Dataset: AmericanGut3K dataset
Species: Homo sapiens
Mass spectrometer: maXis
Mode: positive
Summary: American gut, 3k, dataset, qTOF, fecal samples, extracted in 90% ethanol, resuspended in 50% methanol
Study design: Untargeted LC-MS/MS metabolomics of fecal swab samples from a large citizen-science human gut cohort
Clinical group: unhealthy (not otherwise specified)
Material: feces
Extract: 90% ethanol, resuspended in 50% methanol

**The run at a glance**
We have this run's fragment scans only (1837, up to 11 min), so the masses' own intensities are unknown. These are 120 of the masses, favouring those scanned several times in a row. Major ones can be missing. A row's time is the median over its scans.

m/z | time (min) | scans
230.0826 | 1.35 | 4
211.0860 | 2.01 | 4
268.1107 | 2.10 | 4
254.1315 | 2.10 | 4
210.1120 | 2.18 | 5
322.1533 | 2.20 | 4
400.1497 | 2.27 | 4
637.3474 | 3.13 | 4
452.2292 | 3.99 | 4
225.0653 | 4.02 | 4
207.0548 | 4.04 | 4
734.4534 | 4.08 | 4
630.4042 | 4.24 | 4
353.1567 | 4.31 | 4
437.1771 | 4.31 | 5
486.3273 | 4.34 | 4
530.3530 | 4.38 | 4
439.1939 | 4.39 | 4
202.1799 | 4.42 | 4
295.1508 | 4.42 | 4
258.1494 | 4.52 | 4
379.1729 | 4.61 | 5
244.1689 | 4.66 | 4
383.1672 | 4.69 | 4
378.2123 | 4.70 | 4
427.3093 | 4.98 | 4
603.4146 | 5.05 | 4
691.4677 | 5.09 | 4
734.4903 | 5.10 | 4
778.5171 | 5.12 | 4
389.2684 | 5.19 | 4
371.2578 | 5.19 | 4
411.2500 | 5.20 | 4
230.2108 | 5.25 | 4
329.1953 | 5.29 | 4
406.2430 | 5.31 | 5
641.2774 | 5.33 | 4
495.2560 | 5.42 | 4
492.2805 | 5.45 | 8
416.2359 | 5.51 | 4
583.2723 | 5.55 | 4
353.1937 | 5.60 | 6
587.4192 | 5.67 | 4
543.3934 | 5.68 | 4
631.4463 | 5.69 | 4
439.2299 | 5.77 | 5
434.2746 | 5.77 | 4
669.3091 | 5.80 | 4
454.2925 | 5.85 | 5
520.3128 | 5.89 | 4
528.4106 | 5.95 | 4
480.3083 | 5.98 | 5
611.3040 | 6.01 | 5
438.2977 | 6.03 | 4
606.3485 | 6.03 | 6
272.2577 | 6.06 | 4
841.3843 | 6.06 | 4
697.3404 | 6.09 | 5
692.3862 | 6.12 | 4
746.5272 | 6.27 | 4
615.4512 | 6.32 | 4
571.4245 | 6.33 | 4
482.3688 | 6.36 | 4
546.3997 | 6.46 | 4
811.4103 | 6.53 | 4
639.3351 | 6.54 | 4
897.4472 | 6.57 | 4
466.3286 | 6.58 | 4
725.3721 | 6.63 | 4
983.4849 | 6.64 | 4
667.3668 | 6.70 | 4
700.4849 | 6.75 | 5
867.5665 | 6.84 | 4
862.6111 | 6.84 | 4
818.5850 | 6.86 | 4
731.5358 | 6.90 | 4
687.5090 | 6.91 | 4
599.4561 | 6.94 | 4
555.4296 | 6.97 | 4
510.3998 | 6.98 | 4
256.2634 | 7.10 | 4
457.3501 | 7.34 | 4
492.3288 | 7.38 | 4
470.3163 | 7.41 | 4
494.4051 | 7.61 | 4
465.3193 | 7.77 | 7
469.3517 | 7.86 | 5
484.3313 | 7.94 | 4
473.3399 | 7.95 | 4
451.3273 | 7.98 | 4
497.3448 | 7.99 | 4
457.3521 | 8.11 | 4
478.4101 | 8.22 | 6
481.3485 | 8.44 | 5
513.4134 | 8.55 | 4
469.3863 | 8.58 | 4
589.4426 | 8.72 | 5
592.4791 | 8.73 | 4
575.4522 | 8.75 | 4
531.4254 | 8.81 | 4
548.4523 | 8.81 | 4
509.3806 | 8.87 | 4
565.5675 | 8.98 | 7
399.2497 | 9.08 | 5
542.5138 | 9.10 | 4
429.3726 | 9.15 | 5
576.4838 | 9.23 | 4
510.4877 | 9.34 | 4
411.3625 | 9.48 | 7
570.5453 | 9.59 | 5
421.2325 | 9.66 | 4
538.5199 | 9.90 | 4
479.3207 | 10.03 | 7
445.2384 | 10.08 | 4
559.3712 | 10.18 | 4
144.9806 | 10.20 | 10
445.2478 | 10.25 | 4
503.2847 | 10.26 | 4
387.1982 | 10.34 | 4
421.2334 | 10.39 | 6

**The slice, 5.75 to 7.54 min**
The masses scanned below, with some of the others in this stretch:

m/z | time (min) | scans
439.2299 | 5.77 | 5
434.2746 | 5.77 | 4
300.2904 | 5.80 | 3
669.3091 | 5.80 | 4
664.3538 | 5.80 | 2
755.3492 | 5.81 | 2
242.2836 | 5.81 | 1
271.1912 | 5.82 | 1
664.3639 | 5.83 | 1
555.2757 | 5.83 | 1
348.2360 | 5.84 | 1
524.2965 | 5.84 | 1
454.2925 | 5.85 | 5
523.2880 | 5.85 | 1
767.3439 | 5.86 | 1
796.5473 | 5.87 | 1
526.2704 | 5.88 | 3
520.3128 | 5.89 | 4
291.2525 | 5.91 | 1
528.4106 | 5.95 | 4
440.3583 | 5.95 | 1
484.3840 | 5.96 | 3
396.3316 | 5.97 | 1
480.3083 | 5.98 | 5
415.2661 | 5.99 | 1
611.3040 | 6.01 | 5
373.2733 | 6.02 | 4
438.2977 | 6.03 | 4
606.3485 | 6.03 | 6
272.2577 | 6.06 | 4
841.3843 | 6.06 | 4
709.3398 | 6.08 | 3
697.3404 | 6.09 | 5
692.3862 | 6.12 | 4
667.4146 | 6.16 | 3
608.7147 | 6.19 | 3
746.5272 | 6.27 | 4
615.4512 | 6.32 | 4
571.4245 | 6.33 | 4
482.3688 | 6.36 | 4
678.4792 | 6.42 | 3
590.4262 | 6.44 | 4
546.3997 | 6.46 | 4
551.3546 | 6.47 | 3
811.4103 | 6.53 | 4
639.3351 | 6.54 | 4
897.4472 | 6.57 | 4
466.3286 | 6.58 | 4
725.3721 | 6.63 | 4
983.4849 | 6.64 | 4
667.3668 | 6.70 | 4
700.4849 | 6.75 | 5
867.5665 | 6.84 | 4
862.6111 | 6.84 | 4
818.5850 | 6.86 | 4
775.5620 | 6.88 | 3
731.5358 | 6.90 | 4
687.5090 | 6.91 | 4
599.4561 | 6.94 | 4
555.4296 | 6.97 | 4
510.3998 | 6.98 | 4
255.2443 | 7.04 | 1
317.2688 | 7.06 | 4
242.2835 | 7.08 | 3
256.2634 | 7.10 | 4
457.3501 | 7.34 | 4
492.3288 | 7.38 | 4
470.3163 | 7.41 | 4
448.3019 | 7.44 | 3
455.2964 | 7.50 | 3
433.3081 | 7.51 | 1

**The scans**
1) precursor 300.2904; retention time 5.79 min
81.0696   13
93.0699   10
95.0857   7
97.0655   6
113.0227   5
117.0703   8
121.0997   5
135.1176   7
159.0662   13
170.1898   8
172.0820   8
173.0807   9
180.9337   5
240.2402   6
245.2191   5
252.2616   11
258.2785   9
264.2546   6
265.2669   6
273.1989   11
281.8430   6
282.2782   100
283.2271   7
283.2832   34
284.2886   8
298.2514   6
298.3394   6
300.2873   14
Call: C18H38NO2+; most likely C18H37NO2 as [M+H]+. No structure assigned.
Assigned peaks: m/z 81.0696 C6H9+; m/z 93.0699 C7H9+; m/z 95.0857 C7H11+; m/z 97.0655 C6H9O+; m/z 121.0997 C9H13+; m/z 170.1898 C11H24N+; m/z 258.2785 C16H36NO+ loss of C2H2O; m/z 282.2782 C18H36NO+ loss of H2O; m/z 300.2873 C18H38NO2+ precursor

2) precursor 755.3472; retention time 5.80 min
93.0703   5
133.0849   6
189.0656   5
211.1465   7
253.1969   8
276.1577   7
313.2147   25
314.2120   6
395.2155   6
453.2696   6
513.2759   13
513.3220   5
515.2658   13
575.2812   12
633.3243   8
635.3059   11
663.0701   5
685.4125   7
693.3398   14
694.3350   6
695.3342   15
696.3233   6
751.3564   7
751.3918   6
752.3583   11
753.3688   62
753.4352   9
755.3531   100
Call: Precursor loses C6H12O6 to 575.2812. Low-mass fragments fit 93.0703 C7H9+.

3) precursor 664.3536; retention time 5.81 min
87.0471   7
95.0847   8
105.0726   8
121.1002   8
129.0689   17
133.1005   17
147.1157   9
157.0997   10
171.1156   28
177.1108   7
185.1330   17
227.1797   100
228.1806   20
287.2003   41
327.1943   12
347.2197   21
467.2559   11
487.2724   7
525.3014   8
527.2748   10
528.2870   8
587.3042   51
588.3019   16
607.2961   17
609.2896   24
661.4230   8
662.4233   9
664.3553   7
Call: Tentative composition C31H54NO14+. Another ion of the same compound would help confirm this.
Assigned peaks: m/z 95.0847 C7H11+; m/z 121.1002 C9H13+; m/z 129.0689 C10H9+; m/z 133.1005 C10H13+; m/z 147.1157 C11H15+; m/z 157.0997 C12H13+; m/z 171.1156 C13H15+; m/z 185.1330 C14H17+; m/z 227.1797 C17H23+; m/z 287.2003 C19H27O2+; m/z 327.1943 C21H27O3+; m/z 347.2197 C21H31O4+; m/z 487.2724 C21H43O12+; m/z 525.3014 C28H45O9+; m/z 587.3042 C29H47O12+ loss of C2H7NO2; m/z 588.3019 C28H46NO12+ loss of C3H8O2; m/z 607.2961 C28H47O14+ loss of C3H7N; m/z 664.3553 C31H54NO14+ precursor

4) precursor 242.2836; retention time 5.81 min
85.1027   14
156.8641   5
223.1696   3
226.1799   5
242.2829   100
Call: The ion is C16H36N+.

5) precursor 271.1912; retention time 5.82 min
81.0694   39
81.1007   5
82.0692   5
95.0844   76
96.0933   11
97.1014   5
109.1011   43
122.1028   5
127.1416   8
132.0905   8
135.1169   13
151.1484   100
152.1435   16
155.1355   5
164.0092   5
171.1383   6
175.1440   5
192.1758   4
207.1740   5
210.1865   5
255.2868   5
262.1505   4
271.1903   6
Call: C15H27O4+; most likely C15H26O4 as [M+H]+. No structure assigned.
Assigned peaks: m/z 81.0694 C6H9+; m/z 95.0844 C7H11+; m/z 97.1014 C7H13+; m/z 109.1011 C8H13+; m/z 135.1169 C10H15+; m/z 151.1484 C11H19+; m/z 171.1383 C10H19O2+; m/z 207.1740 C14H23O+ loss of CH2O2 + H2O; m/z 271.1903 C15H27O4+ precursor
Ranked candidates for C15H26O4 [M+H]+: [(Z)-2-acetyloxyundec-5-enyl] acetate, CCCCCC=CCCC(COC(C)=O)OC(C)=O: 0.08; CC(=O)OCCC1C(C)(C)CCCC1(C)OC(C)=O: 0.04; CCCCCC=CCC(CCOC(C)=O)OC(C)=O (in silico): 0.03; not listed: 0.85

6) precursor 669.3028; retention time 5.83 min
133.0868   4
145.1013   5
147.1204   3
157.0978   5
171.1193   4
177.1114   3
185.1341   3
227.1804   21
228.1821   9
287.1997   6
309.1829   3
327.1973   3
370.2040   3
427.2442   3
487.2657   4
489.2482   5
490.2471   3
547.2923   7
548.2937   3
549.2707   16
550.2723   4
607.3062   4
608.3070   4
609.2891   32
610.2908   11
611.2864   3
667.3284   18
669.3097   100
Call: Low-mass fragments fit 145.1013 C11H13+.

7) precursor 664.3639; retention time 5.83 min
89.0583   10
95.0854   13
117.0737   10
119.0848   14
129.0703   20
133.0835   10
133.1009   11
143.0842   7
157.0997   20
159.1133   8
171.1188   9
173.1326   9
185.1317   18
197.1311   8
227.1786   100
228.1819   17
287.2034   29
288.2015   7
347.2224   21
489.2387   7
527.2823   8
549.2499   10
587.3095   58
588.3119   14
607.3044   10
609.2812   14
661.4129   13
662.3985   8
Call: Tentative composition C35H54NO11+. Another ion of the same compound would help confirm this.
Assigned peaks: m/z 95.0854 C7H11+; m/z 119.0848 C9H11+; m/z 129.0703 C10H9+; m/z 133.1009 C10H13+; m/z 143.0842 C11H11+; m/z 157.0997 C12H13+; m/z 173.1326 C13H17+; m/z 185.1317 C14H17+; m/z 197.1311 C15H17+; m/z 227.1786 C17H23+; m/z 347.2224 C21H31O4+; m/z 527.2823 C27H43O10+; m/z 587.3095 C32H45NO9+•

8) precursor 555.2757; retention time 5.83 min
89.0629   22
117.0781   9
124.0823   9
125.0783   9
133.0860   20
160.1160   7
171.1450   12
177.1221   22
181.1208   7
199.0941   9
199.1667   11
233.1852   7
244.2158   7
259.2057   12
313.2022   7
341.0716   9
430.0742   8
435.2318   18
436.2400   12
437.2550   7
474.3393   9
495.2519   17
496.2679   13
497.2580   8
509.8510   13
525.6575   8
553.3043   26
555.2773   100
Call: Tentative composition C26H44NaO11+. A better scan would help confirm this.

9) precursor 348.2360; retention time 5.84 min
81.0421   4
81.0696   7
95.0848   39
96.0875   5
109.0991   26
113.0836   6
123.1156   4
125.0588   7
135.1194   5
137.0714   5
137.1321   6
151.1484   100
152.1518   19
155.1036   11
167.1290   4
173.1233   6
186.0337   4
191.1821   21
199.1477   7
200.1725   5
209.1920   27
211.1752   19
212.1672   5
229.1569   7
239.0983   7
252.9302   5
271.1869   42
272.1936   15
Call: Tentative composition C17H34NO6+. A better scan would help confirm this.

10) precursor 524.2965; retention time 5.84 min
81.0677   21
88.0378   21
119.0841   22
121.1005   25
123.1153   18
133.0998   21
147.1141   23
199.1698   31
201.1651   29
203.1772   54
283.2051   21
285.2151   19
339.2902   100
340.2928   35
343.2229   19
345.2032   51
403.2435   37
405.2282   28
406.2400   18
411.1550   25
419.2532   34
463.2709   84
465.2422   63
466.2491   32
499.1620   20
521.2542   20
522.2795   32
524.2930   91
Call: The ion is C24H47NO9P+. A better scan would help confirm this.

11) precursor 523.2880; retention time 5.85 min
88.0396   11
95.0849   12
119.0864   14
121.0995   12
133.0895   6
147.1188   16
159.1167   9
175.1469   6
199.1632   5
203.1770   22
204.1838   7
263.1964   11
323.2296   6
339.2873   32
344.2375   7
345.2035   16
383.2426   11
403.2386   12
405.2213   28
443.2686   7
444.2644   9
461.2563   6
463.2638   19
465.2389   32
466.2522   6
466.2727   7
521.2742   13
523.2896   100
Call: C26H44NaO9+; most likely C26H44O9 as [M+Na]+. No structure assigned.

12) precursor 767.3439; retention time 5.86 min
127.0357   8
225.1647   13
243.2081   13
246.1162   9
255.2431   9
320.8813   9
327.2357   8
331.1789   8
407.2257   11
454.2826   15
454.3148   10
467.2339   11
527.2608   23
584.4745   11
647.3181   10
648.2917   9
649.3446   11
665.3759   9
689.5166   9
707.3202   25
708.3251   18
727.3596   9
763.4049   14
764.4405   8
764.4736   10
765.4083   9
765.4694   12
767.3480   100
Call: Tentative composition C36H56NaO16+. A better scan would help confirm this.

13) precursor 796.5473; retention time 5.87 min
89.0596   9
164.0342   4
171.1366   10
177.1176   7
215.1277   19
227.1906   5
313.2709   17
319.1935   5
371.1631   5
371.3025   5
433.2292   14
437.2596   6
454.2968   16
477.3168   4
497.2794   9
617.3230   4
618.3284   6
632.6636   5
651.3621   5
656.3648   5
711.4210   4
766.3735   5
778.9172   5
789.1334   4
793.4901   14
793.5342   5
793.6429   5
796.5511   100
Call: Tentative composition C42H80NNaO9P+. Another ion of the same compound would help confirm this.

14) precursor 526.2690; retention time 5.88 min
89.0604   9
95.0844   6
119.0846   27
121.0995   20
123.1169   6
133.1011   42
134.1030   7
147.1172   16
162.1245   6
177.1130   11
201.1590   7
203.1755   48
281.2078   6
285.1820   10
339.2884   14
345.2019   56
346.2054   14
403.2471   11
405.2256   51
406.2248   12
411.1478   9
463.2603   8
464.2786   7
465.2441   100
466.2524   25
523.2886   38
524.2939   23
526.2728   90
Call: Low-mass fragments fit 147.1172 C11H15+, 133.1011 C10H13+, 123.1169 C9H15+, 119.0846 C9H11+, 95.0844 C7H11+, 89.0604 C4H9O2+.

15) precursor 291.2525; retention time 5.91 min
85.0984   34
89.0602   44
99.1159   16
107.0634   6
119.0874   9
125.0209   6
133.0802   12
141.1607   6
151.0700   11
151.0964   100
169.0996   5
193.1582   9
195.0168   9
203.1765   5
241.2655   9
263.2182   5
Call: C16H35O4+; most likely C16H34O4 as [M+H]+. No structure assigned. A better scan would help confirm this.
Assigned peaks: m/z 99.1159 C7H15+; m/z 151.0964 C6H15O4+; m/z 193.1582 C13H21O+
Ranked candidates for C16H34O4 [M+H]+: 2-[2-(2-decoxyethoxy)ethoxy]ethanol, CCCCCCCCCCOCCOCCOCCO: 0.44; 2-[2-(2-decan-2-yloxyethoxy)ethoxy]ethanol, CCCCCCCCC(C)OCCOCCOCCO: 0.13; 2-[2-(2-decan-3-yloxyethoxy)ethoxy]ethanol, CCCCCCCC(CC)OCCOCCOCCO: 0.04; not listed: 0.39

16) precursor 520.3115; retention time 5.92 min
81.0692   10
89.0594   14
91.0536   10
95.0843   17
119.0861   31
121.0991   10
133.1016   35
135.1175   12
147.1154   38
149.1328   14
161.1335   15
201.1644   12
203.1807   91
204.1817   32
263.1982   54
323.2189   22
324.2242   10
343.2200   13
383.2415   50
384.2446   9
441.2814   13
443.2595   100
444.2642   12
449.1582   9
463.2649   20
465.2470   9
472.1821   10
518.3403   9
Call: Tentative composition C25H46NO10+. A better scan would help confirm this.
Assigned peaks: m/z 81.0692 C6H9+; m/z 89.0594 C4H9O2+; m/z 91.0536 C7H7+; m/z 95.0843 C7H11+; m/z 119.0861 C9H11+; m/z 133.1016 C10H13+; m/z 147.1154 C11H15+; m/z 149.1328 C11H17+; m/z 201.1644 C15H21+; m/z 263.1982 C17H27O2+; m/z 323.2189 C19H31O4+; m/z 383.2415 C21H35O6+; m/z 441.2814 C24H41O7+ loss of CH5NO3; m/z 443.2595 C23H39O8+ loss of C2H7NO2

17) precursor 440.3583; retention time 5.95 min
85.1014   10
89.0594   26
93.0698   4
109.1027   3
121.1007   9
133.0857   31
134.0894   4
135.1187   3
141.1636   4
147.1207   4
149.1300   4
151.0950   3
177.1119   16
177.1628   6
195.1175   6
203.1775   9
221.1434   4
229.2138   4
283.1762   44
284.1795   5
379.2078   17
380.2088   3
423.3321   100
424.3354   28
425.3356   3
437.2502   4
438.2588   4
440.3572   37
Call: [M+NH4]+ of C22H46O7; a weak lead is CCCCCCCCCCOCCOCCOCCOCCOCCOCCO or something close to it.
Assigned peaks: m/z 85.1014 C6H13+; m/z 89.0594 C4H9O2+; m/z 121.1007 C9H13+; m/z 133.0857 C6H13O3+; m/z 141.1636 C10H21+; m/z 177.1628 C13H21+; m/z 203.1775 C15H23+; m/z 423.3321 C22H47O7+ loss of NH3; m/z 440.3572 C22H50NO7+ precursor

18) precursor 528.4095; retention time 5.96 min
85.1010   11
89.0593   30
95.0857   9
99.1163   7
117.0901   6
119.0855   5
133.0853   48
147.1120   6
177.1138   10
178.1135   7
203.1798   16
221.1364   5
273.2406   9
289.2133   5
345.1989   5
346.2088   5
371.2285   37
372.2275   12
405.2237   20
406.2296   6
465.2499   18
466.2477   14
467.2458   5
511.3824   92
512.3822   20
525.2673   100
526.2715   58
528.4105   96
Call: C26H58NO9+; most likely C26H54O9 as [M+NH4]+. No structure assigned.

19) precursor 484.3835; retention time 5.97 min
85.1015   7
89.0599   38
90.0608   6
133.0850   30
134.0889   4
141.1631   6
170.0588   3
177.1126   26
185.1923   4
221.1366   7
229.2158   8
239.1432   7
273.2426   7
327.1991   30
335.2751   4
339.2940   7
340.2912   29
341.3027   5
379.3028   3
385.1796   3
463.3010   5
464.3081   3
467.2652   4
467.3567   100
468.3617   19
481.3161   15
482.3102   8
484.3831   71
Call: [M+NH4]+ of C24H50O8; a weak lead is CCCCCCCCCCOCCOCCOCCOCCOCCOCCOCCO or something close to it.
Assigned peaks: m/z 85.1015 C6H13+; m/z 89.0599 C4H9O2+; m/z 133.0850 C6H13O3+; m/z 141.1631 C10H21+; m/z 221.1366 C10H21O5+; m/z 229.2158 C14H29O2+; m/z 327.1991 C14H31O8+; m/z 341.3027 C21H41O3+; m/z 467.3567 C24H51O8+ loss of NH3; m/z 484.3831 C24H54NO8+ precursor

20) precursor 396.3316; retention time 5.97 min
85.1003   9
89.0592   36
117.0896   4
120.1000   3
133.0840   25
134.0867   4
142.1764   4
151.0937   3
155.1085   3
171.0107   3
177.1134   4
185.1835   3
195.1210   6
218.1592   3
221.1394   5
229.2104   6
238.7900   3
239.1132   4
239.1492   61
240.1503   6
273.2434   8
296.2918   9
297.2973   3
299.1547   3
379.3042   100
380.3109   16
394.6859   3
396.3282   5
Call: [M+NH4]+ of C20H42O6; a weak lead is 2-[2-[2-[2-(2-decoxyethoxy)ethoxy]ethoxy]ethoxy]ethanol, CCCCCCCCCCOCCOCCOCCOCCOCCO or something close to it.
Assigned peaks: m/z 85.1003 C6H13+; m/z 89.0592 C4H9O2+; m/z 117.0896 C6H13O2+; m/z 195.1210 C8H19O5+; m/z 239.1492 C10H23O6+; m/z 296.2918 C19H38NO+; m/z 379.3042 C20H43O6+ loss of NH3; m/z 396.3282 C20H46NO6+ precursor
Ranked candidates for C20H42O6 [M+NH4]+: 2-[2-[2-[2-(2-decoxyethoxy)ethoxy]ethoxy]ethoxy]ethanol, CCCCCCCCCCOCCOCCOCCOCCOCCO: 0.35; CC(C)CCCCCCCOCCOCCOCCOCCOCCO: 0.11; CCCCCCC(C)CCOCCOCCOCCOCCOCCO: 0.05; CCCCC(C)CCCCOCCOCCOCCOCCOCCO: 0.05; CCCCCCCC(C)COCCOCCOCCOCCOCCO: 0.05; not listed: 0.39

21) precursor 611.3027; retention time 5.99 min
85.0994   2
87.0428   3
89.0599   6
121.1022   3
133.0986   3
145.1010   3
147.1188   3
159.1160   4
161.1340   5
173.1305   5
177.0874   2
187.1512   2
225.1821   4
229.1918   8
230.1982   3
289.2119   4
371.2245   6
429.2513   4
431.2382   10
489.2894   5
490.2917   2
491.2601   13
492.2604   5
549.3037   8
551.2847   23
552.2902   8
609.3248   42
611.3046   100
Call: Tentative composition C29H48NaO12+. A better scan would help confirm this.
Assigned peaks: m/z 87.0428 C4H7O2+; m/z 89.0599 C4H9O2+; m/z 145.1010 C11H13+; m/z 159.1160 C12H15+; m/z 177.0874 C9H14NaO2+; m/z 225.1821 C12H26NaO2+; m/z 289.2119 C17H30NaO2+; m/z 371.2245 C16H35O9+; m/z 431.2382 C23H36NaO6+; m/z 489.2894 C21H45O12+; m/z 549.3037 C28H46NaO9+ loss of CH2O3; m/z 551.2847 C29H43O10+; m/z 611.3046 C29H48NaO12+ precursor

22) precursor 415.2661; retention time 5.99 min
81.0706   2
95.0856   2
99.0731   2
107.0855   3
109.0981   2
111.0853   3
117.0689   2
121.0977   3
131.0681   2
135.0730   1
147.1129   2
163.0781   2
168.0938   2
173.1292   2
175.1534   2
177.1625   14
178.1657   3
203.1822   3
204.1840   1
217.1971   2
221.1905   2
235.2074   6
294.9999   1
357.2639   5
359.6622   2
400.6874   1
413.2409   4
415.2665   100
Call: Low-mass fragments fit 117.0689 C9H9+, 107.0855 C8H11+, 95.0856 C7H11+, 81.0706 C6H9+.

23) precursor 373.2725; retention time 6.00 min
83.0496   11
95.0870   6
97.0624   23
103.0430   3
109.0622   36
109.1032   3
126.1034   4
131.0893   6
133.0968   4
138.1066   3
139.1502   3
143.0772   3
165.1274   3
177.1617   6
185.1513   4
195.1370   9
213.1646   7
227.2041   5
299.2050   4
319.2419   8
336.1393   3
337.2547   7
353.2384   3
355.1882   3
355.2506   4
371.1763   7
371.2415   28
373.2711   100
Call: Tentative composition C24H37O3+.

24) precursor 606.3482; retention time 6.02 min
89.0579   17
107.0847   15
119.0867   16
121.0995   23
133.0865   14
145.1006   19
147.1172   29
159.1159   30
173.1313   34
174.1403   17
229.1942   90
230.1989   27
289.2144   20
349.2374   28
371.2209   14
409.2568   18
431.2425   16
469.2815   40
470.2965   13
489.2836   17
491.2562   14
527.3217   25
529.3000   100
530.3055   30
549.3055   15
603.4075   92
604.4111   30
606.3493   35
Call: Tentative composition C29H52NO12+. A better scan would help confirm this.
Assigned peaks: m/z 107.0847 C8H11+; m/z 133.0865 C6H13O3+; m/z 145.1006 C11H13+; m/z 147.1172 C11H15+; m/z 159.1159 C12H15+; m/z 173.1313 C13H17+; m/z 174.1403 C13H18+•; m/z 229.1942 C17H25+; m/z 289.2144 C19H29O2+; m/z 349.2374 C21H33O4+; m/z 409.2568 C23H37O6+; m/z 469.2815 C28H39NO5+•; m/z 470.2965 C21H44NO10+; m/z 489.2836 C28H41O7+; m/z 527.3217 C28H47O9+ loss of CH5NO3; m/z 529.3000 C27H45O10+ loss of C2H7NO2; m/z 606.3493 C29H52NO12+ precursor

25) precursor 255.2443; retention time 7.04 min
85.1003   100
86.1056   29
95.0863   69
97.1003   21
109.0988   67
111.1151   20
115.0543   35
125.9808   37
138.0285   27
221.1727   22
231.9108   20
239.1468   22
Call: Unknown.

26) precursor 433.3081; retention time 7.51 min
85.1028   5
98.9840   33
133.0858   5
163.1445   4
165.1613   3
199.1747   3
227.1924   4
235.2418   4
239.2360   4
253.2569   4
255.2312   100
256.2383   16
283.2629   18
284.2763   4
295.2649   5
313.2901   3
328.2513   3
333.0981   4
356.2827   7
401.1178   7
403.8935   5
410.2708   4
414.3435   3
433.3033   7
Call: Tentative composition C25H46KO3+. Another ion of the same compound would help confirm this.
Assigned peaks: m/z 98.9840 C2H4KO2+; m/z 235.2418 C17H31+; m/z 255.2312 C16H31O2+; m/z 283.2629 C18H35O2+; m/z 433.3033 C25H46KO3+ precursor

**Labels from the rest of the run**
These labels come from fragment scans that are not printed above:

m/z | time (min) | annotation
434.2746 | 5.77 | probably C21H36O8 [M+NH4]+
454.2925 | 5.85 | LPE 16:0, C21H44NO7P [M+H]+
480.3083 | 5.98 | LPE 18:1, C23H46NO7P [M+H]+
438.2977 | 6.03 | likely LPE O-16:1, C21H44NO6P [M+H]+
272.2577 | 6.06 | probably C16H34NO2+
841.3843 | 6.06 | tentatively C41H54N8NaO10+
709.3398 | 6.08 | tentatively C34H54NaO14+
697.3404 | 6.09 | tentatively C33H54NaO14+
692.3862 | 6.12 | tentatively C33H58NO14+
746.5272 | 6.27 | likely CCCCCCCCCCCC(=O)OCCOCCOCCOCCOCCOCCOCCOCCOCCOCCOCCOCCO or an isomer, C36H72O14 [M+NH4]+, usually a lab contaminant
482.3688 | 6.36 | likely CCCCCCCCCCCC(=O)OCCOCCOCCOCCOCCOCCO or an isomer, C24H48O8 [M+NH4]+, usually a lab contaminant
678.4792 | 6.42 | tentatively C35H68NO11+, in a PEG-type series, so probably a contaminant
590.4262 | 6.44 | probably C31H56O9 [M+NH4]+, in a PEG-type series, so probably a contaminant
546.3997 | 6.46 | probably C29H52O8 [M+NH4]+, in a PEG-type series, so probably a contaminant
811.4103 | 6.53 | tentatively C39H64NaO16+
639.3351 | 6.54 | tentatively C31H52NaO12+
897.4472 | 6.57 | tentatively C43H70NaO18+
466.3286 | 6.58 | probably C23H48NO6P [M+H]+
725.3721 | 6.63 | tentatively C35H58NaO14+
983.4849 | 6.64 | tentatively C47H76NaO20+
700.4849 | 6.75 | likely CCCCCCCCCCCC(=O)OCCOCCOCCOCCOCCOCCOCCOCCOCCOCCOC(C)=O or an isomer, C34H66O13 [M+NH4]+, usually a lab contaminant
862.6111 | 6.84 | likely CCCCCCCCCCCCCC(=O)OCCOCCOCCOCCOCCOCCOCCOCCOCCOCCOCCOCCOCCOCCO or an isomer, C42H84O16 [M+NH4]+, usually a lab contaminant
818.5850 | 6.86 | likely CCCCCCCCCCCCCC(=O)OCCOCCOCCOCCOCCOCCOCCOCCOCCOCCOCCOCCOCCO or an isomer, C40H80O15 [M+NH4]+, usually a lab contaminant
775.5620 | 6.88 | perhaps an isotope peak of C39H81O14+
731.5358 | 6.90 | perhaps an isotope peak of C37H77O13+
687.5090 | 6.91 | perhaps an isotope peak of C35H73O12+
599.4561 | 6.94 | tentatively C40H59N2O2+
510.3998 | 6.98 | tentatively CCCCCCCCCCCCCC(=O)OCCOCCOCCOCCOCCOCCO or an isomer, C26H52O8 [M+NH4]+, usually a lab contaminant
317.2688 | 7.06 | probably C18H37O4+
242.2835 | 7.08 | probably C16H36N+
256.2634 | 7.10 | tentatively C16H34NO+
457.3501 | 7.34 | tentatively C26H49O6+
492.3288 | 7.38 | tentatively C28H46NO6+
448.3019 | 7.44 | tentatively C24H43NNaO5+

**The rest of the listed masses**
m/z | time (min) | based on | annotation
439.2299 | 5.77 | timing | probably [M+Na]+ of the molecule that gives 434.2746 (C21H36O8)
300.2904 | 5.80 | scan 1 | probably C18H37NO2 [M+H]+
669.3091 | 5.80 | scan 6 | no label
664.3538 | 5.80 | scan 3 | tentatively C31H54NO14+
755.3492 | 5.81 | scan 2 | no label
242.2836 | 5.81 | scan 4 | probably C16H36N+
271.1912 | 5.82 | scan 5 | probably C15H26O4 [M+H]+
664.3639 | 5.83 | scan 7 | tentatively C35H54NO11+
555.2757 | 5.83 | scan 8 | tentatively C26H44NaO11+
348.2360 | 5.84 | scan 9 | tentatively C17H34NO6+
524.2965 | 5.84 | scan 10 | probably C24H47NO9P+
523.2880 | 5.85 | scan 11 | probably C26H44O9 [M+Na]+
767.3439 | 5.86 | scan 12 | tentatively C36H56NaO16+
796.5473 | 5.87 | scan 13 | tentatively C42H80NNaO9P+
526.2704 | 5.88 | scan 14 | no label
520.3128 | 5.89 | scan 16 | tentatively C25H46NO10+
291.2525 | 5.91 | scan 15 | probably C16H34O4 [M+H]+
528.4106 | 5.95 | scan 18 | probably C26H54O9 [M+NH4]+
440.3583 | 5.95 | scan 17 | tentatively CCCCCCCCCCOCCOCCOCCOCCOCCOCCO or an isomer, C22H46O7 [M+NH4]+, usually a lab contaminant
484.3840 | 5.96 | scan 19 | tentatively CCCCCCCCCCOCCOCCOCCOCCOCCOCCOCCO or an isomer, C24H50O8 [M+NH4]+, usually a lab contaminant
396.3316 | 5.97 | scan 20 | tentatively 2-[2-[2-[2-(2-decoxyethoxy)ethoxy]ethoxy]ethoxy]ethanol or an isomer, C20H42O6 [M+NH4]+, usually a lab contaminant
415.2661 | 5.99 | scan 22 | no label
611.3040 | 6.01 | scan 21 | tentatively C29H48NaO12+
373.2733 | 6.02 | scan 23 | tentatively C24H37O3+
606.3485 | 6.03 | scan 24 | tentatively C29H52NO12+
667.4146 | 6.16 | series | likely a PEG-type polymer or detergent, in a series 44.026 Da apart in neutral mass
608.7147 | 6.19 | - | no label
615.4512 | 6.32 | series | likely a PEG-type polymer or detergent, in a series 44.026 Da apart in neutral mass
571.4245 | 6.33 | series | likely a PEG-type polymer or detergent, in a series 44.026 Da apart in neutral mass
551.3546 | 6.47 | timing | probably [M+Na]+ of the molecule that gives 546.3997 (C29H52O8), in a PEG-type series, so probably a contaminant
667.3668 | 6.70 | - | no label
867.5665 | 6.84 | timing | probably [M+Na]+ of the molecule that gives 862.6111 (C42H84O16), usually a lab contaminant
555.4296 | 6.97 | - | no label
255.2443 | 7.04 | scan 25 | no label
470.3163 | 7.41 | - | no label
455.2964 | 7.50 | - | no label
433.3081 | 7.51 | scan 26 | tentatively C25H46KO3+

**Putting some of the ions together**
- At 5.77 min, 2 masses probably come from one molecule, C21H36O8: 434.2746 [M+NH4]+ and 439.2299 [M+Na]+.
- At 6.46 min, 2 masses probably come from one molecule, C29H52O8, in a PEG-type series, so probably a contaminant: 546.3997 [M+NH4]+ and 551.3546 [M+Na]+.
- At 6.84 min, 2 masses probably come from one molecule, likely CCCCCCCCCCCCCC(=O)OCCOCCOCCOCCOCCOCCOCCOCCOCCOCCOCCOCCOCCOCCO or an isomer (C42H84O16), usually a lab contaminant: 862.6111 [M+NH4]+ and 867.5665 [M+Na]+.